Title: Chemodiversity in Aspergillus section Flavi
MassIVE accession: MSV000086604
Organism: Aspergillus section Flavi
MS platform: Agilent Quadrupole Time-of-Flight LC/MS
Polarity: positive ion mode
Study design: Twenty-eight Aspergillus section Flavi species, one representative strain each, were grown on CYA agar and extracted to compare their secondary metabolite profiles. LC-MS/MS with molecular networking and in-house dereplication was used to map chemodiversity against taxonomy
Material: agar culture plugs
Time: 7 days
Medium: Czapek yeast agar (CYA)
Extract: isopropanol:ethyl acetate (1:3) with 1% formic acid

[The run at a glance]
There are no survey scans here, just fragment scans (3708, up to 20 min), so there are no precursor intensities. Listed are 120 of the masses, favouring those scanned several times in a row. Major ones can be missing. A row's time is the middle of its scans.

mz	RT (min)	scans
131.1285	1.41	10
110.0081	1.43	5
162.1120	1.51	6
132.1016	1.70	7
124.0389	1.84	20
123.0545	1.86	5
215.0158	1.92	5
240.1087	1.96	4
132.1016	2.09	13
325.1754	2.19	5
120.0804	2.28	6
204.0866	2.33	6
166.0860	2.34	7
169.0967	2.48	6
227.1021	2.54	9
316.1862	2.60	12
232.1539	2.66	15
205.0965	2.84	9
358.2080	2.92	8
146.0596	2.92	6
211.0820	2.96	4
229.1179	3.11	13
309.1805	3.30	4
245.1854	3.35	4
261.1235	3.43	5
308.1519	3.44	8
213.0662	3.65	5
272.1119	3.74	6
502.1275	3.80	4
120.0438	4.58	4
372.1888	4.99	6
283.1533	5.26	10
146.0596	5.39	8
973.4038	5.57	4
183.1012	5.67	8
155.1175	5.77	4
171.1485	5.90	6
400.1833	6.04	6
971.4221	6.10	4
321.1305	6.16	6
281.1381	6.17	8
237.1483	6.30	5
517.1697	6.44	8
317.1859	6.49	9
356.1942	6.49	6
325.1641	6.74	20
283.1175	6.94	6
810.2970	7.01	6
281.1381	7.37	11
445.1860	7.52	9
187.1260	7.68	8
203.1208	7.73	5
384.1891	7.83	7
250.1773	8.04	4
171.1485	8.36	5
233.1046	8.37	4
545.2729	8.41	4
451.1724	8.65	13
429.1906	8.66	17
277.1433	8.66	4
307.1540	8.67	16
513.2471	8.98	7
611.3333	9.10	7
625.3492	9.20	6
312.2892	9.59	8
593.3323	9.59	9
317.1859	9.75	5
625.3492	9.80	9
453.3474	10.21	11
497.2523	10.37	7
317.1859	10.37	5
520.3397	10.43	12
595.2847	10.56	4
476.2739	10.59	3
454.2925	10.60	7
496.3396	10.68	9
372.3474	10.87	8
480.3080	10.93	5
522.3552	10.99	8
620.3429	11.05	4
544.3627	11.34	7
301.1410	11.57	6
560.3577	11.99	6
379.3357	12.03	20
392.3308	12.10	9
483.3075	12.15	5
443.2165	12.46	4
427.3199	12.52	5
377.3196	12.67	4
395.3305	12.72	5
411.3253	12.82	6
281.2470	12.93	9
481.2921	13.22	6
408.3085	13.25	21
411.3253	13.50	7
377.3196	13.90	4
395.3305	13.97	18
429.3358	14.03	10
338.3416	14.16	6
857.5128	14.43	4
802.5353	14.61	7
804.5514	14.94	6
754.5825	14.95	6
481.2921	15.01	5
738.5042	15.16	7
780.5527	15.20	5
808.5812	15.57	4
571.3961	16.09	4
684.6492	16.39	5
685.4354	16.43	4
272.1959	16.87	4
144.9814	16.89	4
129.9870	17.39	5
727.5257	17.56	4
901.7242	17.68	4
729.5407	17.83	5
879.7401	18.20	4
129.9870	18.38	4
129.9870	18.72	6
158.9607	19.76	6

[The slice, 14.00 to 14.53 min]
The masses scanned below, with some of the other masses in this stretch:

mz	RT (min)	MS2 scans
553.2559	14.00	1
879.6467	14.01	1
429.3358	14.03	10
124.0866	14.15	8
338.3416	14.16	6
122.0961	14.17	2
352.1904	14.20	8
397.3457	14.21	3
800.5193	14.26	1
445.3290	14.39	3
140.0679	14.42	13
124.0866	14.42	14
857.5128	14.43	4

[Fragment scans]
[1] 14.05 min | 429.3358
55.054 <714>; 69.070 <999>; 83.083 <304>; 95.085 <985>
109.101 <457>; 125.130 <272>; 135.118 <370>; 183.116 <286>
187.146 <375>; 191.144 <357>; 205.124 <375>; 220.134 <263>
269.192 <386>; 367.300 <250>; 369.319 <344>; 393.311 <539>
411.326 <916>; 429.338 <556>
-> Ion formula C28H45O3+; adduct and structure open.

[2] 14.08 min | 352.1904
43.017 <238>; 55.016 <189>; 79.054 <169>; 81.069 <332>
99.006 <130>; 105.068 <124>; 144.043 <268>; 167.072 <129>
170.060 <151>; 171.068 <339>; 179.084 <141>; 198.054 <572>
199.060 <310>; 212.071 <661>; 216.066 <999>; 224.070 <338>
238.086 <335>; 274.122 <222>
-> Ion formula probably C22H26NO3+.
Peaks:
  43.017 C2H3O+
  79.054 C6H7+
  81.069 C6H9+
  144.043 C9H6NO+
  170.060 C11H8NO+
  171.068 C11H9NO+•
  179.084 C14H11+
  198.054 C12H8NO2+
  212.071 C13H10NO2+
  216.066 C12H10NO3+
  224.070 C14H10NO2+
  238.086 C15H12NO2+
  274.122 C19H16NO+

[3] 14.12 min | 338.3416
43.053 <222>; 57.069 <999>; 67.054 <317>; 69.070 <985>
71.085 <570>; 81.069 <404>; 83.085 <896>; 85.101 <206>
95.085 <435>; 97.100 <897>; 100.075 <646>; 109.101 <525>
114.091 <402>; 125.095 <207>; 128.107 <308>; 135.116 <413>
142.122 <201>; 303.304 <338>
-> C22H44NO+; most likely C22H43NO as [M+H]+. No structure assigned. A better scan would help confirm this.
Peaks:
  57.069 C4H9+
  67.054 C5H7+
  69.070 C5H9+
  71.085 C5H11+
  81.069 C6H9+
  83.085 C6H11+
  85.101 C6H13+
  95.085 C7H11+
  97.100 C7H13+
  100.075 C5H10NO+
  109.101 C8H13+
  114.091 C6H12NO+
  125.095 C8H13O+
  128.107 C7H14NO+
  135.116 C10H15+
  142.122 C8H16NO+
  303.304 C22H39+

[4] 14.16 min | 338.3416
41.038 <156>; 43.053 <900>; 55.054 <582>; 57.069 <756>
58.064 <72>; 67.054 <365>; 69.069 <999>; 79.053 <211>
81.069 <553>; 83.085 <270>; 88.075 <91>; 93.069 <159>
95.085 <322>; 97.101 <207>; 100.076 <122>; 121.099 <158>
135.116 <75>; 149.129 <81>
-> C22H44NO+; most likely C22H43NO as [M+H]+. No structure assigned.
Peaks:
  41.038 C3H5+
  43.053 C3H7+
  55.054 C4H7+
  57.069 C4H9+
  58.064 C3H8N+
  67.054 C5H7+
  69.069 C5H9+
  79.053 C6H7+
  81.069 C6H9+
  83.085 C6H11+
  88.075 C4H10NO+
  93.069 C7H9+
  95.085 C7H11+
  97.101 C7H13+
  100.076 C5H10NO+
  135.116 C10H15+

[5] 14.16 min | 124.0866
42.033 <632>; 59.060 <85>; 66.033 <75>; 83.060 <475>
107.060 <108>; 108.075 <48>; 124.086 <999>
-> Ion formula C6H10N3+; adduct and structure open.
Peaks:
  42.033 C2H4N+
  59.060 C2H7N2+
  66.033 C4H4N+
  83.060 C4H7N2+
  107.060 C6H7N2+
  124.086 C6H10N3+ (precursor)

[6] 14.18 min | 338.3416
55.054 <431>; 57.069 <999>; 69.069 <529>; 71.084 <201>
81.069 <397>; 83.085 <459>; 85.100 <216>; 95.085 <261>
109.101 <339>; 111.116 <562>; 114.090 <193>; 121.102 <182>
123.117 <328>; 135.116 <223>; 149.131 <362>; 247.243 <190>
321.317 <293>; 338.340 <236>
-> C22H43NO, [M+H]+: FA 22:1 amide or an isomer (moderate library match). The chain is known only by its carbons and double bonds. Compound class: fatty acid amide.
Peaks:
  55.054 C4H7+
  57.069 C4H9+
  69.069 C5H9+
  81.069 C6H9+
  83.085 C6H11+
  85.100 C6H13+
  95.085 C7H11+
  109.101 C8H13+
  111.116 C8H15+
  114.090 C6H12NO+
  121.102 C9H13+
  123.117 C9H15+
  135.116 C10H15+
  149.131 C11H17+
  338.340 C22H44NO+ (precursor)

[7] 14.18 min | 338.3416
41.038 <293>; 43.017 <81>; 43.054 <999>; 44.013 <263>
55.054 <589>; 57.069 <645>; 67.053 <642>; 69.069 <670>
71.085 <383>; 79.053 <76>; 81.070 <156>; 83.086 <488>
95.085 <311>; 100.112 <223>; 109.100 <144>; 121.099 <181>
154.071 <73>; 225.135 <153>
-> C22H44NO+; most likely C22H43NO as [M+H]+. No structure assigned. Class: Fatty Acyls.
Peaks:
  41.038 C3H5+
  43.017 C2H3O+
  43.054 C3H7+
  44.013 CH2NO+
  55.054 C4H7+
  57.069 C4H9+
  67.053 C5H7+
  69.069 C5H9+
  71.085 C5H11+
  79.053 C6H7+
  81.070 C6H9+
  83.086 C6H11+
  95.085 C7H11+
  100.112 C6H14N+
  109.100 C8H13+

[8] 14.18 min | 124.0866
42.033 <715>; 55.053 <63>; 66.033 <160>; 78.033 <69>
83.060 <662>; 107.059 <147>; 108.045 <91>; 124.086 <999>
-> Ion formula C6H10N3+; adduct and structure open.
Peaks:
  42.033 C2H4N+
  66.033 C4H4N+
  78.033 C5H4N+
  83.060 C4H7N2+
  107.059 C6H7N2+
  124.086 C6H10N3+ (precursor)

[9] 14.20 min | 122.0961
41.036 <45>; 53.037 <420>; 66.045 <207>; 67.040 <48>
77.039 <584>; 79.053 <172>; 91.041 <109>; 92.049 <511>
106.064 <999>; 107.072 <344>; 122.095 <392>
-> C8H12N+; most likely C8H11N as [M+H]+. No structure assigned. Class: Pyridines and derivatives.
Peaks:
  77.039 C6H5+
  79.053 C6H7+
  92.049 C6H6N+
  106.064 C7H8N+
  107.072 C7H9N+•
  122.095 C8H12N+ (precursor)
Ranked candidates for C8H11N [M+H]+:
  2,4,6-Trimethylpyridine, Cc1cc(C)nc(C)c1 (9%)
  2,3,6-trimethylpyridine, Cc1ccc(C)c(C)n1 (7%)
  2,4,5-trimethylpyridine, Cc1cc(C)c(C)cn1 (5%)
  2,3,5-Trimethylpyridine, Cc1cnc(C)c(C)c1 (4%)
  other (75%)

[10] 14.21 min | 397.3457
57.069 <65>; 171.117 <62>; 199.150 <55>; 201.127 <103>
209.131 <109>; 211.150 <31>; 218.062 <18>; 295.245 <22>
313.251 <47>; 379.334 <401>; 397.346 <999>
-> Ion formula C28H45O+; adduct and structure open.
Peaks:
  57.069 C4H9+
  201.127 C14H17O+
  209.131 C16H17+
  313.251 C22H33O+
  379.334 C28H43+
  397.346 C28H45O+ (precursor)
Ranked candidates for C28H44O [M+H]+:
  CC(CC1CCCCC1)C1CC=C2C3=C(CCC21C)C1(C)CCC(O)CC1CC3 (5%)
  CC(C)C(C)CCC(C)C1CCC2C3=CC=C4CC(O)CCC4(C)C3=CCC21C (5%)
  CC(C)C(C)CC(O)C(C)C1CCC2=C3C=CC4=CCCCC4(C)C3CCC21C (4%)
  other (86%)

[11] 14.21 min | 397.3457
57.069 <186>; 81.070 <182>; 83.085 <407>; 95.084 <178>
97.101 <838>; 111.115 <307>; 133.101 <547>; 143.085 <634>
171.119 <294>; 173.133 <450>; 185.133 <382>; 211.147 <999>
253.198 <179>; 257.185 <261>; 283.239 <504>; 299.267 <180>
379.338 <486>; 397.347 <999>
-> Ion formula C28H45O+; adduct and structure open. Class: Steroids and steroid derivatives.
Peaks:
  57.069 C4H9+
  81.070 C6H9+
  83.085 C6H11+
  95.084 C7H11+
  97.101 C7H13+
  133.101 C10H13+
  143.085 C11H11+
  185.133 C14H17+
  211.147 C16H19+
  397.347 C28H45O+ (precursor)
Ranked candidates for C28H44O [M+H]+:
  Ergosterol, CC(C)C(C)C=CC(C)C1CCC2C3=CC=C4CC(O)CCC4(C)C3CCC21C (22%)
  Lichesterol, CC(C)C(C)C=CC(C)C1CCC2C3=C(CCC21C)C1(C)CCC(O)CC1=CC3 (10%)
  CC(C)C(C)C=CC(C)C1CCC2C3=CC=C4CCCC(O)C4(C)C3CCC21C (10%)
  CC(C)C(C)C=CC(C)C1CCC2C3=C(CCC21C)C1(C)C(=CC3)CCCC1O (8%)
  C=C(CCC(C)C1CCC2C3=C(CCC21C)C1(C)CCC(O)CC1=CC3)C(C)C (4%)
  other (46%)

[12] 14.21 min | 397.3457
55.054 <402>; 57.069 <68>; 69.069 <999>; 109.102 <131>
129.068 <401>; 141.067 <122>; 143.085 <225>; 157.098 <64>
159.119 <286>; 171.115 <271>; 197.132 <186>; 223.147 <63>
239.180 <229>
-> Ion formula probably C28H45O+.
Peaks:
  55.054 C4H7+
  57.069 C4H9+
  69.069 C5H9+
  109.102 C8H13+
  143.085 C11H11+
  197.132 C15H17+
  239.180 C18H23+

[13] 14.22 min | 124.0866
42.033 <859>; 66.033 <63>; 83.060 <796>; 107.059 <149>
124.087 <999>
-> Ion formula C6H10N3+; adduct and structure open.
Peaks:
  42.033 C2H4N+
  66.033 C4H4N+
  83.060 C4H7N2+
  107.059 C6H7N2+
  124.087 C6H10N3+ (precursor)

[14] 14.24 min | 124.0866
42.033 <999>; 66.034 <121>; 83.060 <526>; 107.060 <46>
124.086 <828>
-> Ion formula C6H10N3+; adduct and structure open.
Peaks:
  42.033 C2H4N+
  66.034 C4H4N+
  83.060 C4H7N2+
  107.060 C6H7N2+
  124.086 C6H10N3+ (precursor)

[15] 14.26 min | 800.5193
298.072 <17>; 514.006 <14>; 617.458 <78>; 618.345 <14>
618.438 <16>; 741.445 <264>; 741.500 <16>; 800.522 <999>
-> C44H76NNaO8P+; most likely C44H76NO8P as [M+Na]+. No structure assigned. Class: Glycerophospholipids.
Peaks:
  617.458 C41H61O4+
  741.445 C41H67NaO8P+
  800.522 C44H76NNaO8P+ (precursor)

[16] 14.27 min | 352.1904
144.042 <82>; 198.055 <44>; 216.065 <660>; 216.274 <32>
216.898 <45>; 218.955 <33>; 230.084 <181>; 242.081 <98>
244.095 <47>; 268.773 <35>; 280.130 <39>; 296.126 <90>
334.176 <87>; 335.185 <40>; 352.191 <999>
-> Ion formula C22H26NO3+; adduct and structure open. A better scan would help confirm this.
Peaks:
  198.055 C12H8NO2+
  216.065 C12H10NO3+
  242.081 C14H12NO3+
  244.095 C14H14NO3+
  296.126 C18H18NO3+
  352.191 C22H26NO3+ (precursor)

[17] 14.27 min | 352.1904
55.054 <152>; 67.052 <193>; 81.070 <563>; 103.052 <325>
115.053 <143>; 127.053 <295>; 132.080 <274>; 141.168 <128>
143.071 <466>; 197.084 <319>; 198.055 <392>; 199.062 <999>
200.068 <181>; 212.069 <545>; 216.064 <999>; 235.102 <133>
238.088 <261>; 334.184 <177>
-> Ion formula probably C22H26NO3+.
Peaks:
  55.054 C4H7+
  81.070 C6H9+
  127.053 C10H7+
  132.080 C9H10N+
  143.071 C7H11O3+
  197.084 C13H11NO+•
  198.055 C12H8NO2+
  199.062 C12H9NO2+•
  212.069 C13H10NO2+
  216.064 C12H10NO3+

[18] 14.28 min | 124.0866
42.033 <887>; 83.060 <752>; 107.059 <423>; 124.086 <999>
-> Ion formula C6H10N3+; adduct and structure open.
Peaks:
  42.033 C2H4N+
  83.060 C4H7N2+
  124.086 C6H10N3+ (precursor)

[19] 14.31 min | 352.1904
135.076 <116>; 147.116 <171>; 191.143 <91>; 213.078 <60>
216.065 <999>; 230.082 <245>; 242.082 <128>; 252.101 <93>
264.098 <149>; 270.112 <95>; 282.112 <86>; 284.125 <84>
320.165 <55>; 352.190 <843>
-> Ion formula C22H26NO3+; adduct and structure open.
Peaks:
  147.116 C11H15+
  191.143 C13H19O+
  216.065 C12H10NO3+
  230.082 C13H12NO3+
  242.082 C14H12NO3+
  252.101 C16H14NO2+
  270.112 C16H16NO3+
  282.112 C17H16NO3+
  320.165 C21H22NO2+
  352.190 C22H26NO3+ (precursor)

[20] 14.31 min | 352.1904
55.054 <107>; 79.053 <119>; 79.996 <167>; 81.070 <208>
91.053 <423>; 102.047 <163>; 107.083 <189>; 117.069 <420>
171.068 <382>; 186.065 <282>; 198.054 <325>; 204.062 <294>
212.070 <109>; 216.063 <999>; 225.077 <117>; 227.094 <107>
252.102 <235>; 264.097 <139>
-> Ion formula probably C22H26NO3+.

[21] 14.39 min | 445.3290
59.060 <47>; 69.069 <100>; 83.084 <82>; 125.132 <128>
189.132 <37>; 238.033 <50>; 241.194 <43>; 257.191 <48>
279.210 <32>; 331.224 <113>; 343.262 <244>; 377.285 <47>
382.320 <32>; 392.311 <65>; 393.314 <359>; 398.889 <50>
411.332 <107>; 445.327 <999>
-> By mass alone: 125.132 C9H17+, 69.069 C5H9+, 59.060 C2H7N2+.

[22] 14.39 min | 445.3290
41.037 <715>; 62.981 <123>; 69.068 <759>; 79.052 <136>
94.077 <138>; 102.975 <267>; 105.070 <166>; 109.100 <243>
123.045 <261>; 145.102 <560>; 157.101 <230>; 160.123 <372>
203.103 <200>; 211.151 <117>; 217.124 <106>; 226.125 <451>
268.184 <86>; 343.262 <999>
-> Ion formula C28H45O4+; adduct and structure open. A better scan would help confirm this.

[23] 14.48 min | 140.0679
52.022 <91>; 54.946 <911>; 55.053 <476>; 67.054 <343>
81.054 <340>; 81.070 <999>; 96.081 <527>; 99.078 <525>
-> Ion formula probably C5H11NNaO2+. A better scan would help confirm this. Much of the strong signal is not assigned to this ion.

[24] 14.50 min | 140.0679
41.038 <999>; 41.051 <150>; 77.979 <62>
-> C5H11NNaO2+; most likely C5H11NO2 as [M+Na]+. No structure assigned. A better scan would help confirm this.
Peaks:
  41.038 C3H5+
Ranked candidates for C5H11NO2 [M+Na]+:
  Amyl nitrite, CC(C)CCON=O (13%)
  other (87%)

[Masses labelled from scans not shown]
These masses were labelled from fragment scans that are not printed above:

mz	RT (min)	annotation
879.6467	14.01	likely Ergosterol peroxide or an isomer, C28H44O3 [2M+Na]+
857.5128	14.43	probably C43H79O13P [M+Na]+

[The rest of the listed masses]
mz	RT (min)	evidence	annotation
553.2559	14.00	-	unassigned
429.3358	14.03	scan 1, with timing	probably [M+H]+ of the molecule that gives 879.6467 (likely Ergosterol peroxide or an isomer)
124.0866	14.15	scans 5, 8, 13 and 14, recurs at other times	C6H10N3+ (perhaps background, or a peak's tail)
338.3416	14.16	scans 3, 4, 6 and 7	tentatively FA 22:1 amide or an isomer, C22H43NO [M+H]+, usually a lab contaminant
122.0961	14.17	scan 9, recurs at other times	probably C8H11N [M+H]+ (perhaps background, or a peak's tail)
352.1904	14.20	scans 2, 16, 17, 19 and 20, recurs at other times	tentatively C22H26NO3+ (perhaps background, or a peak's tail)
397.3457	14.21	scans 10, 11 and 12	C28H45O+
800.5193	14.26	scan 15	probably C44H76NO8P [M+Na]+
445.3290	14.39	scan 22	probably C28H45O4+
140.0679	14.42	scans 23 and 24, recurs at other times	probably C5H11NO2 [M+Na]+ (perhaps background, or a peak's tail)
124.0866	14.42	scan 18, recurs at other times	C6H10N3+ (perhaps background, or a peak's tail)

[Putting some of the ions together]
- At 14.01 min, 2 masses probably come from one molecule, likely Ergosterol peroxide or an isomer (C28H44O3): 879.6467 [2M+Na]+ and 429.3358 [M+H]+.